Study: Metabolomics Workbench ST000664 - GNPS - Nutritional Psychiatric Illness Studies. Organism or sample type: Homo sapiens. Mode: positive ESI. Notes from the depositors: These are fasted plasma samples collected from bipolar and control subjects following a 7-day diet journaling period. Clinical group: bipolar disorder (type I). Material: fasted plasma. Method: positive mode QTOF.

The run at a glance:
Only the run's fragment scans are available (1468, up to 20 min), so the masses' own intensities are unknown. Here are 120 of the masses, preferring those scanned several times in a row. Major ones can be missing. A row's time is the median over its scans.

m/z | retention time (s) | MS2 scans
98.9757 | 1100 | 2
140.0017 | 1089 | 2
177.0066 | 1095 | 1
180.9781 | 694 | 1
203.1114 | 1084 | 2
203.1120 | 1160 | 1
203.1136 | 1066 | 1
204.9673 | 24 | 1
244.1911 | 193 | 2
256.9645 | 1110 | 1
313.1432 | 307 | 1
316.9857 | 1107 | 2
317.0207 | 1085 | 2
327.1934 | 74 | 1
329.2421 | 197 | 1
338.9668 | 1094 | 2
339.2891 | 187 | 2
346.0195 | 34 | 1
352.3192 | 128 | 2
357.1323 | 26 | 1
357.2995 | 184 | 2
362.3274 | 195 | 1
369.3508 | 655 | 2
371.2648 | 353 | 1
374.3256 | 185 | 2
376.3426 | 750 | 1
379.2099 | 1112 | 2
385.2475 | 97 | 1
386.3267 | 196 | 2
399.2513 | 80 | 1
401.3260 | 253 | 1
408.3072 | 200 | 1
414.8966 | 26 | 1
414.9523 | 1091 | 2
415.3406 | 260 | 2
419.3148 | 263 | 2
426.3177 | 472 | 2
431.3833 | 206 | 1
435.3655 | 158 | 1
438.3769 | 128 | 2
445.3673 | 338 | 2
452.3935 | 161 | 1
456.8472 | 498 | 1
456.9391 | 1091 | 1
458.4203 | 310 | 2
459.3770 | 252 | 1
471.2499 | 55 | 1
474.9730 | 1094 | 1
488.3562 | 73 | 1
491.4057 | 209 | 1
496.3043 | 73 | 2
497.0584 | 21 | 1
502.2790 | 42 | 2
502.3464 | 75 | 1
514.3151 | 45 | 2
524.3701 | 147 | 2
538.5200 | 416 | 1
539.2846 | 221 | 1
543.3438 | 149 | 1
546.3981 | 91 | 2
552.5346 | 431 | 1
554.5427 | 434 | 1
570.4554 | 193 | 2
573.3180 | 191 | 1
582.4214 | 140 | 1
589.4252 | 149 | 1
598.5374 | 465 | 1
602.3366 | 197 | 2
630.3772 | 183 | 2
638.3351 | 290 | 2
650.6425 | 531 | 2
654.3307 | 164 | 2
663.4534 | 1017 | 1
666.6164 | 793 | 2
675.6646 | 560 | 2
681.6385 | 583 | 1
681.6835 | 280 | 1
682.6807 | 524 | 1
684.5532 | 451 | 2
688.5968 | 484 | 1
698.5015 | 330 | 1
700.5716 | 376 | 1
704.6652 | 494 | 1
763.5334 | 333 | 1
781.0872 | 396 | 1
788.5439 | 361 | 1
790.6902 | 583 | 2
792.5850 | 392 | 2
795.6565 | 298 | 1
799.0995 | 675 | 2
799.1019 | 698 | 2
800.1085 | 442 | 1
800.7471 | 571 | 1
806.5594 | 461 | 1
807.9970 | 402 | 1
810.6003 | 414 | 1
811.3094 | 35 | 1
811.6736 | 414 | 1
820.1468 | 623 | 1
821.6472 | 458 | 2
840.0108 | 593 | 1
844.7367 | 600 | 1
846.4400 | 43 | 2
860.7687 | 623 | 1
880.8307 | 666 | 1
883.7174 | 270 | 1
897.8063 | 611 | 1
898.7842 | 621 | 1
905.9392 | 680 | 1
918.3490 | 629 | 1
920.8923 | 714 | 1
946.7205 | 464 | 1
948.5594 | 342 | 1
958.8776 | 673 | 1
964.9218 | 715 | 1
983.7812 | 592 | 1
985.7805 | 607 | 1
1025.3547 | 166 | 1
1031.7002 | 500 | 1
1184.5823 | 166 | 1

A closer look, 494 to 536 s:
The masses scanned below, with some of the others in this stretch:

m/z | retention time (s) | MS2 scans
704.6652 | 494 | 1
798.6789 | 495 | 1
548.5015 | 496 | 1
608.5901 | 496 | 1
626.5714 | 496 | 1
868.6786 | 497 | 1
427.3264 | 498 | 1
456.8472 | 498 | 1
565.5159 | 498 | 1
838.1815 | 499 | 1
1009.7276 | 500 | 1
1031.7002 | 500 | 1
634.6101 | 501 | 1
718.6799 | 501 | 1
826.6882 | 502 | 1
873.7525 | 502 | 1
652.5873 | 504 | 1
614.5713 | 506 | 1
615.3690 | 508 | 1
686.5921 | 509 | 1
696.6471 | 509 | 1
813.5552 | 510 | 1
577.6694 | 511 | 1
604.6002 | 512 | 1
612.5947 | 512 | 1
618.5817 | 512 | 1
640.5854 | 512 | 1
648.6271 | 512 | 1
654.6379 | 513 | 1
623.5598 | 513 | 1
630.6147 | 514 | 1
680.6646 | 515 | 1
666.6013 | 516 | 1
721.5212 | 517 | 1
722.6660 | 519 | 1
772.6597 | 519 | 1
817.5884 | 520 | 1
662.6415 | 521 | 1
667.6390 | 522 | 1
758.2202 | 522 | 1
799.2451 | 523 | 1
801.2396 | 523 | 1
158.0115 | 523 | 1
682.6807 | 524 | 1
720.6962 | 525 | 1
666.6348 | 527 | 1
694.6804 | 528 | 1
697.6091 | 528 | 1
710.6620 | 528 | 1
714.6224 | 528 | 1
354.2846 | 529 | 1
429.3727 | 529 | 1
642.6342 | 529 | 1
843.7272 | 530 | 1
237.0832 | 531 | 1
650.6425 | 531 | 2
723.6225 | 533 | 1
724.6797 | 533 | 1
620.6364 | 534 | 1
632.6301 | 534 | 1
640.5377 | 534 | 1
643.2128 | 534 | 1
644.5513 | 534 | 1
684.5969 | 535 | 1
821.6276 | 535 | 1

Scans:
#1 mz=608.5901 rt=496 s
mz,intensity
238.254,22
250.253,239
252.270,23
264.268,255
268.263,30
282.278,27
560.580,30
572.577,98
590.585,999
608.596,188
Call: Likely formula C39H77NO3 ([M+H]+, ion C39H78NO3+). (p = 0.99).
Assigned peaks: 250.253 C17H32N+; 264.268 C18H34N+; 572.577 C39H74NO+ (loss of 2 H2O); 590.585 C39H76NO2+ (loss of H2O); 608.596 C39H78NO3+ precursor

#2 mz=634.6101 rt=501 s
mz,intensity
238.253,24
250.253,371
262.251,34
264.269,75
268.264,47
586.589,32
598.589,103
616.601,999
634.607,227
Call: Ion formula C41H80NO3+; adduct and structure open. (p = 1.00). Class: Sphingolipids.
Assigned peaks: 250.253 C17H32N+; 264.269 C18H34N+; 268.264 C17H34NO+; 616.601 C41H78NO2+ (loss of H2O)

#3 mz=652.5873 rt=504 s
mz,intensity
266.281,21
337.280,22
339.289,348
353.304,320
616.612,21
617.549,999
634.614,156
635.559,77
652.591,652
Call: diacylglycerol; DG 18:1_19:1; C40H74O5; [M+NH4]+.
Assigned peaks: 339.289 C21H39O3+; 353.304 C22H41O3+; 617.549 C40H73O4+ (loss of H2O + NH3); 635.559 C40H75O5+ (loss of NH3); 652.591 C40H78NO5+ precursor

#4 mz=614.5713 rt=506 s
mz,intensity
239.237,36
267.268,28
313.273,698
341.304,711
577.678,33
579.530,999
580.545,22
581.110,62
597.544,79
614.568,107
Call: Ion formula C37H76NO5+; adduct and structure open. (p = 1.00). Class: Glycerolipids.
Assigned peaks: 313.273 C19H37O3+; 341.304 C21H41O3+; 597.544 C37H73O5+ (loss of NH3); 614.568 C37H76NO5+ precursor

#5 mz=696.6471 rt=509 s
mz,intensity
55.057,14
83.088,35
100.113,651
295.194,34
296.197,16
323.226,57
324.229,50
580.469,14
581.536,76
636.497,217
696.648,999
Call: Tentative composition C43H86NO5+. (p = 0.64).
Assigned peaks: 100.113 C6H14N+; 696.648 C43H86NO5+ precursor
Possible structures for C43H85NO5 [M+H]+ (probability): CC(C)CCC(COC(=O)CCCCCCCC(CCCCCCCC(=O)OCC(CCC(C)C)C(C)C)OCCCCN(C)C)C(C)C: 0.12; CCCCCCCCCCCCCCCCCC(=O)OCC(COCCN(CC)CC)OC(=O)CCCCCCCCCCCCCCC (in silico): 0.04; not listed: 0.84

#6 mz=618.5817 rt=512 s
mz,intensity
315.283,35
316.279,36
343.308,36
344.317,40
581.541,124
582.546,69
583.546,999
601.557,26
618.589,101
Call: Tentative composition C40H76NO3+. (p = 0.70).
Assigned peaks: 344.317 C20H42NO3+; 583.546 C40H71O2+ (loss of H2O + NH3); 618.589 C40H76NO3+ precursor
Possible structures for C40H72O3 [M+NH4]+ (probability): CCCCCCCCCCCCCCCCOC(=O)CCC(C)C1CCC2C3CCC4CC(O)CCC4(C)C3CCC12C (in silico): 0.13; not listed: 0.87

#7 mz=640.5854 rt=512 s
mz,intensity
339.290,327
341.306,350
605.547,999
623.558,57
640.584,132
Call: Level 3: DG 18:0_18:1 | C39H74O5 | [M+NH4]+. Double-bond positions are not determined.
Assigned peaks: 339.290 C21H39O3+; 341.306 C21H41O3+; 640.584 C39H78NO5+ precursor

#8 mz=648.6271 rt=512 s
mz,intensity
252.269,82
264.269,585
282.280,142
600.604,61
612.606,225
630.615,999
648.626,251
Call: The fragments point to ceramide: Cer 18:1;O2/24:1, C42H81NO3, [M+H]+.
Assigned peaks: 252.269 C17H34N+; 264.269 C18H34N+; 282.280 C18H36NO+; 612.606 C42H78NO+ (loss of 2 H2O); 648.626 C42H82NO3+ precursor

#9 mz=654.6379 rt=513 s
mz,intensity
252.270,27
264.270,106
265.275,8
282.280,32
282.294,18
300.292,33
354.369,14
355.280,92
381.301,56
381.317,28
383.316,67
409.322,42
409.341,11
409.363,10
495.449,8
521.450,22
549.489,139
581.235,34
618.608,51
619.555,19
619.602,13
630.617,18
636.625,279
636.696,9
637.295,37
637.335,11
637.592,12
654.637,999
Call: Tentative composition C41H84NO4+. A better scan would help confirm this.

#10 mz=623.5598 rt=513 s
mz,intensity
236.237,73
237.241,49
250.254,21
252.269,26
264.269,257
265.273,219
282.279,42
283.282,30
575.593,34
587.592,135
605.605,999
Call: Elutes with scan 7, and the two masses fit one molecule, C39H74O5, as [M+NH4]+ there and [M+H]+ here. So this ion is probably C39H75O5+.

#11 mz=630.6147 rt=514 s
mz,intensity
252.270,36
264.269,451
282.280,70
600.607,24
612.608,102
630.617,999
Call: Appears at about the same time as scan 8, and the two masses fit one molecule, C42H81NO3, as [M+H]+ there and [M+H-H2O]+ here. That would make the ion C42H80NO2+.
Assigned peaks: 252.270 C17H34N+; 264.269 C18H34N+; 282.280 C18H36NO+; 600.607 C41H78NO+ (loss of CH2O); 612.608 C42H78NO+ (loss of H2O); 630.617 C42H80NO2+ precursor

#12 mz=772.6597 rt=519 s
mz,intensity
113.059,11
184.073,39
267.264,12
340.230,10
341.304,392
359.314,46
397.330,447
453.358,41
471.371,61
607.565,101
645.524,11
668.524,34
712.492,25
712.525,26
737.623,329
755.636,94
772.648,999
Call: Likely formula C45H86O8 ([M+NH4]+, ion C45H90NO8+). (p = 0.95). Class: Glycerolipids.
Assigned peaks: 341.304 C21H41O3+; 397.330 C24H45O4+; 471.371 C27H51O6+; 607.565 C39H75O4+ (loss of C6H15NO4)

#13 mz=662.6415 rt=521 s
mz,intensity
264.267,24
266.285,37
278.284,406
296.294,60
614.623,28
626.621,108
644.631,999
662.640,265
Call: Ion formula C43H84NO3+; adduct and structure open.

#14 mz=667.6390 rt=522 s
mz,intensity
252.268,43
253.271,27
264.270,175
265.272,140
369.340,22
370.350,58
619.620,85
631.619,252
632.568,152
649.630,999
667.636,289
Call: Tentative composition C46H83O2+. (p = 0.82).
Assigned peaks: 619.620 C45H79+ (loss of CH4O2); 631.619 C46H79+ (loss of 2 H2O); 649.630 C46H81O+ (loss of H2O); 667.636 C46H83O2+ precursor

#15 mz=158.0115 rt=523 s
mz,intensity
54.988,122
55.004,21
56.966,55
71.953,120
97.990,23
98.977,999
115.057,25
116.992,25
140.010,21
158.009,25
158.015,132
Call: Likely inorganic or metal-containing ion. (p = 0.80)

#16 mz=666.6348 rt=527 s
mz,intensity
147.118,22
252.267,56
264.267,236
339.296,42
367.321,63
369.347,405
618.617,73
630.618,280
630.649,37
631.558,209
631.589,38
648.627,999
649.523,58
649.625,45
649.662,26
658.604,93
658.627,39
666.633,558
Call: Precursor loses H2O to 648.627, 2 H2O to 630.618. No formula scored well. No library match.

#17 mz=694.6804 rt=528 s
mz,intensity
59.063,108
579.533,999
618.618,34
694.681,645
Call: Likely inorganic or metal-containing ion. (p = 0.80)

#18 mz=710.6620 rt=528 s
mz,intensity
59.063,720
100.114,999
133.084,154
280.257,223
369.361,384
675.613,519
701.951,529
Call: Tentative composition C44H88NO5+. A better scan would help confirm this.

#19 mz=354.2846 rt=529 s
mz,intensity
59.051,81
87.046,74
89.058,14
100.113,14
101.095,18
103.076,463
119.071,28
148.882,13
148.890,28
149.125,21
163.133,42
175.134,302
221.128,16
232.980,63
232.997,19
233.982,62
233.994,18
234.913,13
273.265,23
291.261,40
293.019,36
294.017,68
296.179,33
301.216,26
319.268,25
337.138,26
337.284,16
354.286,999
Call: Tentative composition C17H40NO6+. A better scan would help confirm this. (p = 0.73).
Assigned peaks: 103.076 C5H11O2+; 119.071 C5H11O3+; 163.133 C8H19O3+ (loss of C9H21NO3); 175.134 C9H19O3+; 354.286 C17H40NO6+ precursor
Possible structures for C17H36O6 [M+NH4]+ (probability): CCCCOCCOCCOCOCCOCCOCCCC: 0.26; not listed: 0.74

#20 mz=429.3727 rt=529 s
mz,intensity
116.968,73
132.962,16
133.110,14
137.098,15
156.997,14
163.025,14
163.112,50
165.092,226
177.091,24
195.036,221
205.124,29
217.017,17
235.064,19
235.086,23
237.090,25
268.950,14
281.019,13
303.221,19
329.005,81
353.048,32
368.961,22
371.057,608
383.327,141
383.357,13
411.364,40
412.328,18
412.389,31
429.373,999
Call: Ion formula C29H49O2+; adduct and structure open. A better scan would help confirm this.

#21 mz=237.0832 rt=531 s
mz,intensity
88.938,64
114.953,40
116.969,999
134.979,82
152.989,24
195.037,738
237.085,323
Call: Likely inorganic or metal-containing ion. (p = 0.93)

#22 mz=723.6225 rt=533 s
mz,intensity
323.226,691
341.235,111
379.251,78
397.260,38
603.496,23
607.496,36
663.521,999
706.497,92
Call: Tentative composition C43H83N2O6+. This ion alone may not settle the call.

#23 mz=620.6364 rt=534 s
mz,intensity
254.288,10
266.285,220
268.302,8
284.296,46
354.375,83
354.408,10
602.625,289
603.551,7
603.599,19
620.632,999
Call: Ion formula C41H82NO2+; adduct and structure open. (p = 1.00).
Assigned peaks: 266.285 C18H36N+; 284.296 C18H38NO+; 354.375 C23H48NO+; 602.625 C41H80NO+ (loss of H2O); 620.632 C41H82NO2+ precursor
Possible structures for C41H81NO2 [M+H]+ (probability): CCCCCCCCCCCCCC=CC(O)C(C)NC(=O)CCCCCCCCCCCCCCCCCCCCCC (in silico): 0.21; not listed: 0.79

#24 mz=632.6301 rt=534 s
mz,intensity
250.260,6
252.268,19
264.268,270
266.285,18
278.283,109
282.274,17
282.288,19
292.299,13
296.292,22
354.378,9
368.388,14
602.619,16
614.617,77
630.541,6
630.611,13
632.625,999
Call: Level 3: Cer 42:1;O2 | C42H83NO3 | [M+H-H2O]+. Sum composition; the individual chains are not resolved.
Assigned peaks: 252.268 C17H34N+; 266.285 C18H36N+; 292.299 C20H38N+; 368.388 C24H50NO+

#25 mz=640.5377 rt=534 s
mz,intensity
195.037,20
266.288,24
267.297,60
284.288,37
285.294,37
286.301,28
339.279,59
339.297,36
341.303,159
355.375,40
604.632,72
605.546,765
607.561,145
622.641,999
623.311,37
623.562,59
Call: Likely inorganic or metal-containing ion. A better scan would help confirm this. (p = 0.78)

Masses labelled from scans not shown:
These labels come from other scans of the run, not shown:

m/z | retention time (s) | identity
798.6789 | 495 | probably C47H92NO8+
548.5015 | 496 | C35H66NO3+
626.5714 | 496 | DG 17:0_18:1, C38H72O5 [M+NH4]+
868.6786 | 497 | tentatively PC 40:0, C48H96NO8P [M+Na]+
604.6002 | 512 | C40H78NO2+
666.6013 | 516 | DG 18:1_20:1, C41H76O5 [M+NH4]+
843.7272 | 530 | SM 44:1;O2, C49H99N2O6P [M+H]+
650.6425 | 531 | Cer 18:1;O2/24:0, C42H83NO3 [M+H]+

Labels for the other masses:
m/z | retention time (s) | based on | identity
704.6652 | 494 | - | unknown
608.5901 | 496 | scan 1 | probably C39H77NO3 [M+H]+
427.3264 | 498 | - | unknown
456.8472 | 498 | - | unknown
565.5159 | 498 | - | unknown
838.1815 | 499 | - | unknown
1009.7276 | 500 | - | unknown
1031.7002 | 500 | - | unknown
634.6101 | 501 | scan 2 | C41H80NO3+
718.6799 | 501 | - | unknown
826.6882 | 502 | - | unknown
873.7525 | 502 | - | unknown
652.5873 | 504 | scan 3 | DG 18:1_19:1, C40H74O5 [M+NH4]+
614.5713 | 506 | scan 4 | C37H76NO5+
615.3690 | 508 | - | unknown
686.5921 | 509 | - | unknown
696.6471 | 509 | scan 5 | tentatively C43H86NO5+
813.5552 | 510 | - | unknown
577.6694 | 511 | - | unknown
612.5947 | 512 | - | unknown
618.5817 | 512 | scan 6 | tentatively C40H76NO3+
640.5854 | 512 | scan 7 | DG 18:0_18:1, C39H74O5 [M+NH4]+
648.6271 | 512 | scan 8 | Cer 18:1;O2/24:1, C42H81NO3 [M+H]+
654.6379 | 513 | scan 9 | tentatively C41H84NO4+
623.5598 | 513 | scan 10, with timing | probably [M+H]+ of the molecule that gives 640.5854 (DG 18:0_18:1)
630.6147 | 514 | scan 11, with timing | probably [M+H-H2O]+ of the molecule that gives 648.6271 (Cer 18:1;O2/24:1)
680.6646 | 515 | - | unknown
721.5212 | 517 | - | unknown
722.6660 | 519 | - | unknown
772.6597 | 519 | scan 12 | probably C45H86O8 [M+NH4]+
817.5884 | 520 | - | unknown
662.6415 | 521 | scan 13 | probably C43H84NO3+
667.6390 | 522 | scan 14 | tentatively C46H83O2+
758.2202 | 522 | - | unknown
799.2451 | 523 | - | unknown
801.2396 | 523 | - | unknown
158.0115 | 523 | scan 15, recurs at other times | probably an inorganic or metal-containing ion (perhaps background, or a peak's tail)
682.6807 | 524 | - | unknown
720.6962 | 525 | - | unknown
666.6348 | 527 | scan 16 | unknown
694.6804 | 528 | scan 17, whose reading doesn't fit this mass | unknown
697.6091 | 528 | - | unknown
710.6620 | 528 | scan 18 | tentatively C44H88NO5+
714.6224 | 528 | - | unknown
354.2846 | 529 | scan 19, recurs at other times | tentatively C17H40NO6+ (perhaps background, or a peak's tail)
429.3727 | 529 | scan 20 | probably C29H49O2+
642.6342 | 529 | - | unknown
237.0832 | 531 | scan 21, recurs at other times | probably an inorganic or metal-containing ion (perhaps background, or a peak's tail)
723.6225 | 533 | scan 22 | tentatively C43H83N2O6+
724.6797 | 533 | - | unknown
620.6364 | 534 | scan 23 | C41H82NO2+
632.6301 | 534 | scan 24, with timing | probably [M+H-H2O]+ of the molecule that gives 650.6425 (Cer 18:1;O2/24:0)
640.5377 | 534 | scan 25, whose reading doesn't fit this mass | unknown
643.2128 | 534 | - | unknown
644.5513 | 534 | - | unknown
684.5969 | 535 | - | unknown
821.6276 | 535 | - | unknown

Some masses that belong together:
- At 512 s, 2 masses probably come from one molecule, DG 18:0_18:1 (C39H74O5): 640.5854 [M+NH4]+ and 623.5598 [M+H]+.
- At 512 s, 2 masses probably come from one molecule, Cer 18:1;O2/24:1 (C42H81NO3): 648.6271 [M+H]+ and 630.6147 [M+H-H2O]+.
- At 531 s, 2 masses probably come from one molecule, Cer 18:1;O2/24:0 (C42H83NO3): 650.6425 [M+H]+ and 632.6301 [M+H-H2O]+.